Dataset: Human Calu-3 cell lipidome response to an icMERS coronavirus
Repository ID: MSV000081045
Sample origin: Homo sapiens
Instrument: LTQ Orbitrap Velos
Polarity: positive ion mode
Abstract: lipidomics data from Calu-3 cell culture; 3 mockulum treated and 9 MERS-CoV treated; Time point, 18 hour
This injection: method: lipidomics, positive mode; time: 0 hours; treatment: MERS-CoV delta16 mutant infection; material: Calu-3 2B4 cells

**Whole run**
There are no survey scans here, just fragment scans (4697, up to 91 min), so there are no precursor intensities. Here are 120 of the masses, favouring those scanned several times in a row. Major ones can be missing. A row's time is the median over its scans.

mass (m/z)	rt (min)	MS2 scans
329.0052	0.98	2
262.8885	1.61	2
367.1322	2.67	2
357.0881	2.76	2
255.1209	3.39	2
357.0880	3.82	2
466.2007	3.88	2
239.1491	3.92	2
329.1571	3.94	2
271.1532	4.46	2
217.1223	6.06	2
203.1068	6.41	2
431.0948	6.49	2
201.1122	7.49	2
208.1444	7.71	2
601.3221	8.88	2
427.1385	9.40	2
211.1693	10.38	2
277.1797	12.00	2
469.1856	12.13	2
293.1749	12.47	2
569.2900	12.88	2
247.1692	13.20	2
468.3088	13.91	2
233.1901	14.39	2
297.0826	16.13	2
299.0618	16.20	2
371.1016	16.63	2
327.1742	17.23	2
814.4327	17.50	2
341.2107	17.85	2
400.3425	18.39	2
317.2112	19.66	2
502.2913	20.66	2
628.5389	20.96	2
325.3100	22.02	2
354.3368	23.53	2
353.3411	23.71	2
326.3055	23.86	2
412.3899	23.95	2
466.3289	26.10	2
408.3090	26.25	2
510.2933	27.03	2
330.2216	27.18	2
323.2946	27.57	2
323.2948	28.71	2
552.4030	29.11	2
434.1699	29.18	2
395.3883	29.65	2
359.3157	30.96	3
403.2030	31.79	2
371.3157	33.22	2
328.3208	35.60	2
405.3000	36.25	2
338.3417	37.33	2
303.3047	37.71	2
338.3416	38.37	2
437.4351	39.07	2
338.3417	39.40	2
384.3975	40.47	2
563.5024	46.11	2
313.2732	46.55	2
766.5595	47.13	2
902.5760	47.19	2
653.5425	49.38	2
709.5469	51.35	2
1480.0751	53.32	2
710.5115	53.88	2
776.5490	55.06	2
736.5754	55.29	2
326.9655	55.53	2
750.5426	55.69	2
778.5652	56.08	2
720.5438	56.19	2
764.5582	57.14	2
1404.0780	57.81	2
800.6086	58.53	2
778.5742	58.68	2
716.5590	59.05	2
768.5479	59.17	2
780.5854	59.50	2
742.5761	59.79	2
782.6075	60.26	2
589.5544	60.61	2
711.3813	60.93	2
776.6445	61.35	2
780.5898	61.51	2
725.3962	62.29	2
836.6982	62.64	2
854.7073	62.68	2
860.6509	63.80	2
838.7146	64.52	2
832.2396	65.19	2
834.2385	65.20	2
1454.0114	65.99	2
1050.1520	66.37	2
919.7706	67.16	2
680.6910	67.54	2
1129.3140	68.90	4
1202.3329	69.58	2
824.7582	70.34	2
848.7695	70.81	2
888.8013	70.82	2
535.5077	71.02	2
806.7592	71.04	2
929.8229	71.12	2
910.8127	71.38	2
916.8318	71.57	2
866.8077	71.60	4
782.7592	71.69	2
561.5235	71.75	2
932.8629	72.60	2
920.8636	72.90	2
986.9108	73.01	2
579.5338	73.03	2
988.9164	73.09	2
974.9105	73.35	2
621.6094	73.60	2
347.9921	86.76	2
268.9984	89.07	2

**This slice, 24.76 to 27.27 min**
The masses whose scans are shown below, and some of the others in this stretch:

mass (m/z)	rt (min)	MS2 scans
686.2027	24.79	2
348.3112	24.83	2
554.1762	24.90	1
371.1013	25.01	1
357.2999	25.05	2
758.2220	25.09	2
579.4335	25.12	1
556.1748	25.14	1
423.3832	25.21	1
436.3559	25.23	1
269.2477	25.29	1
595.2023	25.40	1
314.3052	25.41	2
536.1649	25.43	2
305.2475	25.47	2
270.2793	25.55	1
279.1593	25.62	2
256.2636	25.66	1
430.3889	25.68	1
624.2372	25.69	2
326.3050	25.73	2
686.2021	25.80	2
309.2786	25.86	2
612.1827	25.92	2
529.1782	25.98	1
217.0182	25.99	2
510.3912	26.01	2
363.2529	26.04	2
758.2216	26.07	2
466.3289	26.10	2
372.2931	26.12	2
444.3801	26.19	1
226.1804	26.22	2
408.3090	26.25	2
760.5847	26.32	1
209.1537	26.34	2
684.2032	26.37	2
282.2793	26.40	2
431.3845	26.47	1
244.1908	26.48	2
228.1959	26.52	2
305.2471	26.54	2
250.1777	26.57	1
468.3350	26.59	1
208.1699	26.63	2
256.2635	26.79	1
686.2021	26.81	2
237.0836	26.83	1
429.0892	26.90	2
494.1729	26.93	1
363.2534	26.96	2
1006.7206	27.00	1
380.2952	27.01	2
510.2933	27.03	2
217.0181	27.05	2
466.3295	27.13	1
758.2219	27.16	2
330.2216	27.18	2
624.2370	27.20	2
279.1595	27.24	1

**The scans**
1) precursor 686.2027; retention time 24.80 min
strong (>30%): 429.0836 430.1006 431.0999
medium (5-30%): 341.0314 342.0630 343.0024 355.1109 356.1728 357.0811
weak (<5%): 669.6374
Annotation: Reads as siloxane background ion. This scan alone may not settle the call.

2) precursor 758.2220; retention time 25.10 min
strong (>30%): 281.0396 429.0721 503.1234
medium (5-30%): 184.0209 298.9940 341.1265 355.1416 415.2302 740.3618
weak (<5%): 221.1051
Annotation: Reads as siloxane background ion. This scan alone may not settle the call.

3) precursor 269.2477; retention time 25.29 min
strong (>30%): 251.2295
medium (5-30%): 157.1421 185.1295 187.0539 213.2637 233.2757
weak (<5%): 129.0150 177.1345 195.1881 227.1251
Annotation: Ion formula probably C17H33O2+. This scan alone may not settle the call. Much of the strong signal is not assigned to this ion.

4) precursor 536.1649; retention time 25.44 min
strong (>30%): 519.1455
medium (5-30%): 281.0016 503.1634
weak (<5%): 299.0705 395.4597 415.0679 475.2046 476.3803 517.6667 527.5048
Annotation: Reads as siloxane background ion. This scan alone may not settle the call.

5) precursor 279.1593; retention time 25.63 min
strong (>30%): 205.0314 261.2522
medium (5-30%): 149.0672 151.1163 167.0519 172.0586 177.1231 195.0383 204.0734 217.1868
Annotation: Ion formula C16H23O4+; adduct and structure open. This scan alone may not settle the call. Much of the strong signal is not assigned to this ion.

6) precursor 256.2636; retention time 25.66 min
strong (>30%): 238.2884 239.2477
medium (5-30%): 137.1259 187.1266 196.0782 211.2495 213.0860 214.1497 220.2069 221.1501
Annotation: Ion formula probably C16H34NO+. This scan alone may not settle the call.

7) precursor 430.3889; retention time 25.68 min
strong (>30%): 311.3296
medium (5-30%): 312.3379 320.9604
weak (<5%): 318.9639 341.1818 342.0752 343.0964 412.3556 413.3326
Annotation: Ion formula probably C25H52NO4+. This scan alone may not settle the call.
Peak formulas, by exact mass: m/z 311.3296 C21H43O+

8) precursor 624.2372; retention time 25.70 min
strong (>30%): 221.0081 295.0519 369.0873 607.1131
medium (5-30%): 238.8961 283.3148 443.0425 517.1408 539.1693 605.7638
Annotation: Reads as siloxane background ion. This scan alone may not settle the call.

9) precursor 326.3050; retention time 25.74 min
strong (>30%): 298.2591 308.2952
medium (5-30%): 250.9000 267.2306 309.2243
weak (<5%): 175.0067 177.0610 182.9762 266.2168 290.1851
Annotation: Ion formula C20H40NO2+; adduct and structure open. Much of the strong signal is not assigned to this ion.

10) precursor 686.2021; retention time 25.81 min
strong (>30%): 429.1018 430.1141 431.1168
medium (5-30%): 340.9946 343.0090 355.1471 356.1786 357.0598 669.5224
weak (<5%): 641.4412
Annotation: Reads as siloxane background ion. This scan alone may not settle the call.

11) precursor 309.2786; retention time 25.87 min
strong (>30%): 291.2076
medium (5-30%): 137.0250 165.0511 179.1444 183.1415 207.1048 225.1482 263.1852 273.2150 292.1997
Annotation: Ion formula C20H37O2+; adduct and structure open. This scan alone may not settle the call. Much of the strong signal is not assigned to this ion.

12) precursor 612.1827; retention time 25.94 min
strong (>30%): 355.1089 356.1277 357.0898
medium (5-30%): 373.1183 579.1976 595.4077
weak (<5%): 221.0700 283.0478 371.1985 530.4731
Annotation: Reads as siloxane background ion. This scan alone may not settle the call.

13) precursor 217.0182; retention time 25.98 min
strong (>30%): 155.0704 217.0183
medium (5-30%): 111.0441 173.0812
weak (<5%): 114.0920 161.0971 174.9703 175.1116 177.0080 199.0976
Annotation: Low-mass fragments fit 111.0441 C6H7O2+.

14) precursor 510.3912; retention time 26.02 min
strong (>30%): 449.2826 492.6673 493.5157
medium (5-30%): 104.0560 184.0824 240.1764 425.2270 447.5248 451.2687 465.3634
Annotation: Ion formula probably C26H57NO6P+.

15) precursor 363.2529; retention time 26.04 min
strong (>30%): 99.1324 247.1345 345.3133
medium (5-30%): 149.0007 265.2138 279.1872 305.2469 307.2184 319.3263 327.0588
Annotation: Ion formula probably C22H35O4+. Much of the strong signal is not assigned to this ion.

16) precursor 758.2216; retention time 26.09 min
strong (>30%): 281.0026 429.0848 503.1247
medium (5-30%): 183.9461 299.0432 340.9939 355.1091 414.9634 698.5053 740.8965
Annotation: Reads as siloxane background ion. This scan alone may not settle the call.

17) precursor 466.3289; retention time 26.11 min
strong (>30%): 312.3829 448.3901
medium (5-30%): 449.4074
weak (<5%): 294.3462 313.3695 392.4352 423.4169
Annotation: Ion formula C23H49NO6P+; adduct and structure open. This scan alone may not settle the call. Much of the strong signal is not assigned to this ion.

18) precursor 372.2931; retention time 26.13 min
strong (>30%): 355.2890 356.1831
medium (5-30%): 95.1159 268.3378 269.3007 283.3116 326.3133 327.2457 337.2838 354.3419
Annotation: Ion C21H42NO2S+, likely [M+H]+ of C21H41NO2S; structure open. This scan alone may not settle the call.
Chance of each structure for C21H41NO2S [M+H]+: 0.20 CCCCCCCCCCCCCCCCCC1NC(C(=O)O)CS1 (in silico); 0.80 something else

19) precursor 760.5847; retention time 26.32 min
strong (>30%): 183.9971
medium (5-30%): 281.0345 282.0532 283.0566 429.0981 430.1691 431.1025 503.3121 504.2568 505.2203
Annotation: Ion formula C42H83NO8P+; adduct and structure open. This scan alone may not settle the call. Much of the strong signal is not assigned to this ion.

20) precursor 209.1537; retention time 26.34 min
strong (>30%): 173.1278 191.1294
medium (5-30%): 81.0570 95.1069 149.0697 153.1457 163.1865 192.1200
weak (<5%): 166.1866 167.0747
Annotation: Ion formula C13H21O2+; adduct and structure open. This scan alone may not settle the call. Much of the strong signal is not assigned to this ion.

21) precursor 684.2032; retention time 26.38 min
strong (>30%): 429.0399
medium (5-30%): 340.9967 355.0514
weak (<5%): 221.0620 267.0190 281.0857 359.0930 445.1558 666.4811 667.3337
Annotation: Reads as siloxane background ion. This scan alone may not settle the call.

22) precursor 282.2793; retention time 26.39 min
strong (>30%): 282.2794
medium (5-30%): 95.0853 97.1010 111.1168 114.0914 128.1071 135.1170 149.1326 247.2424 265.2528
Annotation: A weak lead: FA 18:1 amide, C18H35NO, [M+H]+.
Peak formulas, by exact mass: m/z 282.2794 C18H36NO+ precursor; m/z 265.2528 C18H33O+; m/z 247.2424 C18H31+; m/z 149.1326 C11H17+; m/z 135.1170 C10H15+; m/z 128.1071 C7H14NO+; m/z 114.0914 C6H12NO+; m/z 111.1168 C8H15+; m/z 97.1010 C7H13+; m/z 95.0853 C7H11+

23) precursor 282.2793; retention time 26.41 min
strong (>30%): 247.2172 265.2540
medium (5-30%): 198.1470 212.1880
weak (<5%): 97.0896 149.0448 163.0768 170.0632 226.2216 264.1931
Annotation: Ion formula C18H36NO+; adduct and structure open. This scan alone may not settle the call.

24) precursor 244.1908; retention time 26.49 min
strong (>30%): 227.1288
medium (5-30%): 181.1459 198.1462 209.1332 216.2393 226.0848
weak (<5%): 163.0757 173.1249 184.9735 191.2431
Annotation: Ion formula probably C13H26NO3+. Much of the strong signal is not assigned to this ion.

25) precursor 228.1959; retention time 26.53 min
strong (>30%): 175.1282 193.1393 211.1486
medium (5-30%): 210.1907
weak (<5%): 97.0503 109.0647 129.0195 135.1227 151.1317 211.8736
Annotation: Ion formula C13H26NO2+; adduct and structure open. This scan alone may not settle the call. Much of the strong signal is not assigned to this ion.

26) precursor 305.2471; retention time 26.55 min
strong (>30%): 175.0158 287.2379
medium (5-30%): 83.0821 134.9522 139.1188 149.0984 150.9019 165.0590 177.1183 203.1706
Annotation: Ion formula probably C20H33O2+. Much of the strong signal is not assigned to this ion.

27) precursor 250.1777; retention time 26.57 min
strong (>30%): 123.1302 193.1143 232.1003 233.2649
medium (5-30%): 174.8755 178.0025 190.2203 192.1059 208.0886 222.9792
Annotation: Ion formula C13H25NNaO2+; adduct and structure open. This ion alone may not settle the call.

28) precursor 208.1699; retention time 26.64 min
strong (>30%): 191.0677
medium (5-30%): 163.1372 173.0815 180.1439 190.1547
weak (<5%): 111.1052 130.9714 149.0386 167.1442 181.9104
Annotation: Ion formula C13H22NO+; adduct and structure open. This scan alone may not settle the call. Much of the strong signal is not assigned to this ion.

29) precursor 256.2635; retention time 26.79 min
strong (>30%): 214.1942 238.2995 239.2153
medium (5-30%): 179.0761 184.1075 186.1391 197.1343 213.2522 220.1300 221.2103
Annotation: Ion formula probably C16H34NO+.

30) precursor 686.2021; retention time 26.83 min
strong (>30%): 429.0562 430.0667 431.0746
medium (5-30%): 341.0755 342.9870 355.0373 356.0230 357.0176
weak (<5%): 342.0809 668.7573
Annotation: Reads as siloxane background ion. This scan alone may not settle the call.

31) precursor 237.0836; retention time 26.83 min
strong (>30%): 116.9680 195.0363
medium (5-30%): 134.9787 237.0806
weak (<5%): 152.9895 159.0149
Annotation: Reads as inorganic or metal-containing ion.

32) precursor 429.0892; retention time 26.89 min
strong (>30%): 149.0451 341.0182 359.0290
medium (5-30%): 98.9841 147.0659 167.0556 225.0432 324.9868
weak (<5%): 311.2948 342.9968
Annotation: Reads as siloxane background ion.

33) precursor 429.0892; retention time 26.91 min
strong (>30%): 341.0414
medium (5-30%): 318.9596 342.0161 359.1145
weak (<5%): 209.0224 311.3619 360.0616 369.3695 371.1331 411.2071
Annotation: Reads as siloxane background ion. This scan alone may not settle the call.

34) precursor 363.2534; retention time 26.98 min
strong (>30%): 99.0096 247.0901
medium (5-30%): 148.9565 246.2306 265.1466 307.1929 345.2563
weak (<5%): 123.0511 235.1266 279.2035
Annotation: Ion formula C22H35O4+; adduct and structure open. This scan alone may not settle the call. Much of the strong signal is not assigned to this ion.

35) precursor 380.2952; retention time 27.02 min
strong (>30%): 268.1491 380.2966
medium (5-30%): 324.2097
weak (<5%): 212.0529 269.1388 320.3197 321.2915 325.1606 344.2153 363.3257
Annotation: Ion formula C26H38NO+; adduct and structure open. This scan alone may not settle the call.

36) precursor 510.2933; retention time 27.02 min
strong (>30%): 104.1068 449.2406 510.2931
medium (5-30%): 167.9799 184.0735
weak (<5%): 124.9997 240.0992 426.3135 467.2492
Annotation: Low-mass fragments fit 104.1068 C5H14NO+. Commonly read as 104.1068 (choline), though other structures fit. Candidate ion formulas, none certain: C27H41N3NaO5+, score 0.14.

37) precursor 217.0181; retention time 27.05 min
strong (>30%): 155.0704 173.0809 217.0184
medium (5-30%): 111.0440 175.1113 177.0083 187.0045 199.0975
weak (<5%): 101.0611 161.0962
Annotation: Low-mass fragments fit 111.0440 C6H7O2+.

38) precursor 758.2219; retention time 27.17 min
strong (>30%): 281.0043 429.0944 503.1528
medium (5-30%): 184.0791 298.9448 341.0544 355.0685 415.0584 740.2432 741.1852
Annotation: Reads as siloxane background ion. This scan alone may not settle the call.

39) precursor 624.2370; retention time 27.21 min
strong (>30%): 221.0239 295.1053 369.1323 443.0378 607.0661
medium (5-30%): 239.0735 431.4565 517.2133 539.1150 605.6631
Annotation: Reads as siloxane background ion. This scan alone may not settle the call.

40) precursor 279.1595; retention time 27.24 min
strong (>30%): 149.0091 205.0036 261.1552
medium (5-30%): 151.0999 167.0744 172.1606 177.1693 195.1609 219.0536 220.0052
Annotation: Ion formula probably C16H23O4+. This scan alone may not settle the call. Much of the strong signal is not assigned to this ion.

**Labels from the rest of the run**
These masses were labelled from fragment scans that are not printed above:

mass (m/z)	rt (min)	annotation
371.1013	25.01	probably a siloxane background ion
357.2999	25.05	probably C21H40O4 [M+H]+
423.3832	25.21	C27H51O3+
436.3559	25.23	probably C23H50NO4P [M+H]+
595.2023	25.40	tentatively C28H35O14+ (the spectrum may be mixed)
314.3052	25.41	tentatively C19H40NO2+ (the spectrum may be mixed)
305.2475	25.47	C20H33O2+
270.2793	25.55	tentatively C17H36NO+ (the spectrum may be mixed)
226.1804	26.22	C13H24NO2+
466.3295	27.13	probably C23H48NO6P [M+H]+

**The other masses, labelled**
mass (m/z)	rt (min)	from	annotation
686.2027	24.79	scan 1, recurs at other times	probably a siloxane background ion (perhaps background, or a peak's tail)
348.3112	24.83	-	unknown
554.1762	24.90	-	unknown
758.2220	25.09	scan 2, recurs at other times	probably a siloxane background ion (perhaps background, or a peak's tail)
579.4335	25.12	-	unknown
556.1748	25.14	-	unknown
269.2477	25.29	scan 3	tentatively C17H33O2+ (the spectrum may be mixed)
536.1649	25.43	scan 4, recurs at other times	probably a siloxane background ion (perhaps background, or a peak's tail)
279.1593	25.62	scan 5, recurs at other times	probably C16H23O4+ (the spectrum may be mixed) (perhaps background, or a peak's tail)
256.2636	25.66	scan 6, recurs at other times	tentatively C16H34NO+ (perhaps background, or a peak's tail)
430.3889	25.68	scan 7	tentatively C25H52NO4+
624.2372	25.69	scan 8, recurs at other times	probably a siloxane background ion (perhaps background, or a peak's tail)
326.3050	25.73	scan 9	probably C20H40NO2+ (the spectrum may be mixed)
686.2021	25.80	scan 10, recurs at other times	probably a siloxane background ion (perhaps background, or a peak's tail)
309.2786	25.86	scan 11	probably C20H37O2+ (the spectrum may be mixed)
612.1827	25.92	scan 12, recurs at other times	probably a siloxane background ion (perhaps background, or a peak's tail)
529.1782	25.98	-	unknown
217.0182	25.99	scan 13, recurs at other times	unknown (perhaps background, or a peak's tail)
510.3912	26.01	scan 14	tentatively C26H57NO6P+
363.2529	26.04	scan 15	tentatively C22H35O4+ (the spectrum may be mixed)
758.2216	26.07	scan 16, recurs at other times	probably a siloxane background ion (perhaps background, or a peak's tail)
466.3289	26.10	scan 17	probably C23H49NO6P+ (the spectrum may be mixed)
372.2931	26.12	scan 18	probably C21H41NO2S [M+H]+
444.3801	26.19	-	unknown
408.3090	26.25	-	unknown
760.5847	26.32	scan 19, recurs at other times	probably C42H83NO8P+ (the spectrum may be mixed) (perhaps background, or a peak's tail)
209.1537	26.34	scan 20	probably C13H21O2+ (the spectrum may be mixed)
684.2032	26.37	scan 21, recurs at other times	probably a siloxane background ion (perhaps background, or a peak's tail)
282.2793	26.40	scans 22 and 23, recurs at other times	tentatively FA 18:1 amide, C18H35NO [M+H]+, usually a lab contaminant (perhaps background, or a peak's tail)
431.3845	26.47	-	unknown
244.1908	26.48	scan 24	tentatively C13H26NO3+ (the spectrum may be mixed)
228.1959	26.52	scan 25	probably C13H26NO2+ (the spectrum may be mixed)
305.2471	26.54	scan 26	tentatively C20H33O2+ (the spectrum may be mixed)
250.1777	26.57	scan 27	probably C13H25NNaO2+
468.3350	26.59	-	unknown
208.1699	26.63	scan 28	probably C13H22NO+ (the spectrum may be mixed)
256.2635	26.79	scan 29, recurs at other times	tentatively C16H34NO+ (perhaps background, or a peak's tail)
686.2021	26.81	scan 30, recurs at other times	probably a siloxane background ion (perhaps background, or a peak's tail)
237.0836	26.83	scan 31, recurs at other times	probably an inorganic or metal-containing ion (perhaps background, or a peak's tail)
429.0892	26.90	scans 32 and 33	probably a siloxane background ion
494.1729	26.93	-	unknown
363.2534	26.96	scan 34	probably C22H35O4+ (the spectrum may be mixed)
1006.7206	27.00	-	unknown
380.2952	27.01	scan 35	probably C26H38NO+
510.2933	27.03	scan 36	unknown
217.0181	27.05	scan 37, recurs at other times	unknown (perhaps background, or a peak's tail)
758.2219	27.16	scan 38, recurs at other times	probably a siloxane background ion (perhaps background, or a peak's tail)
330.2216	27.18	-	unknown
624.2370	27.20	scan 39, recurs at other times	probably a siloxane background ion (perhaps background, or a peak's tail)
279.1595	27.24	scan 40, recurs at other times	tentatively C16H23O4+ (the spectrum may be mixed) (perhaps background, or a peak's tail)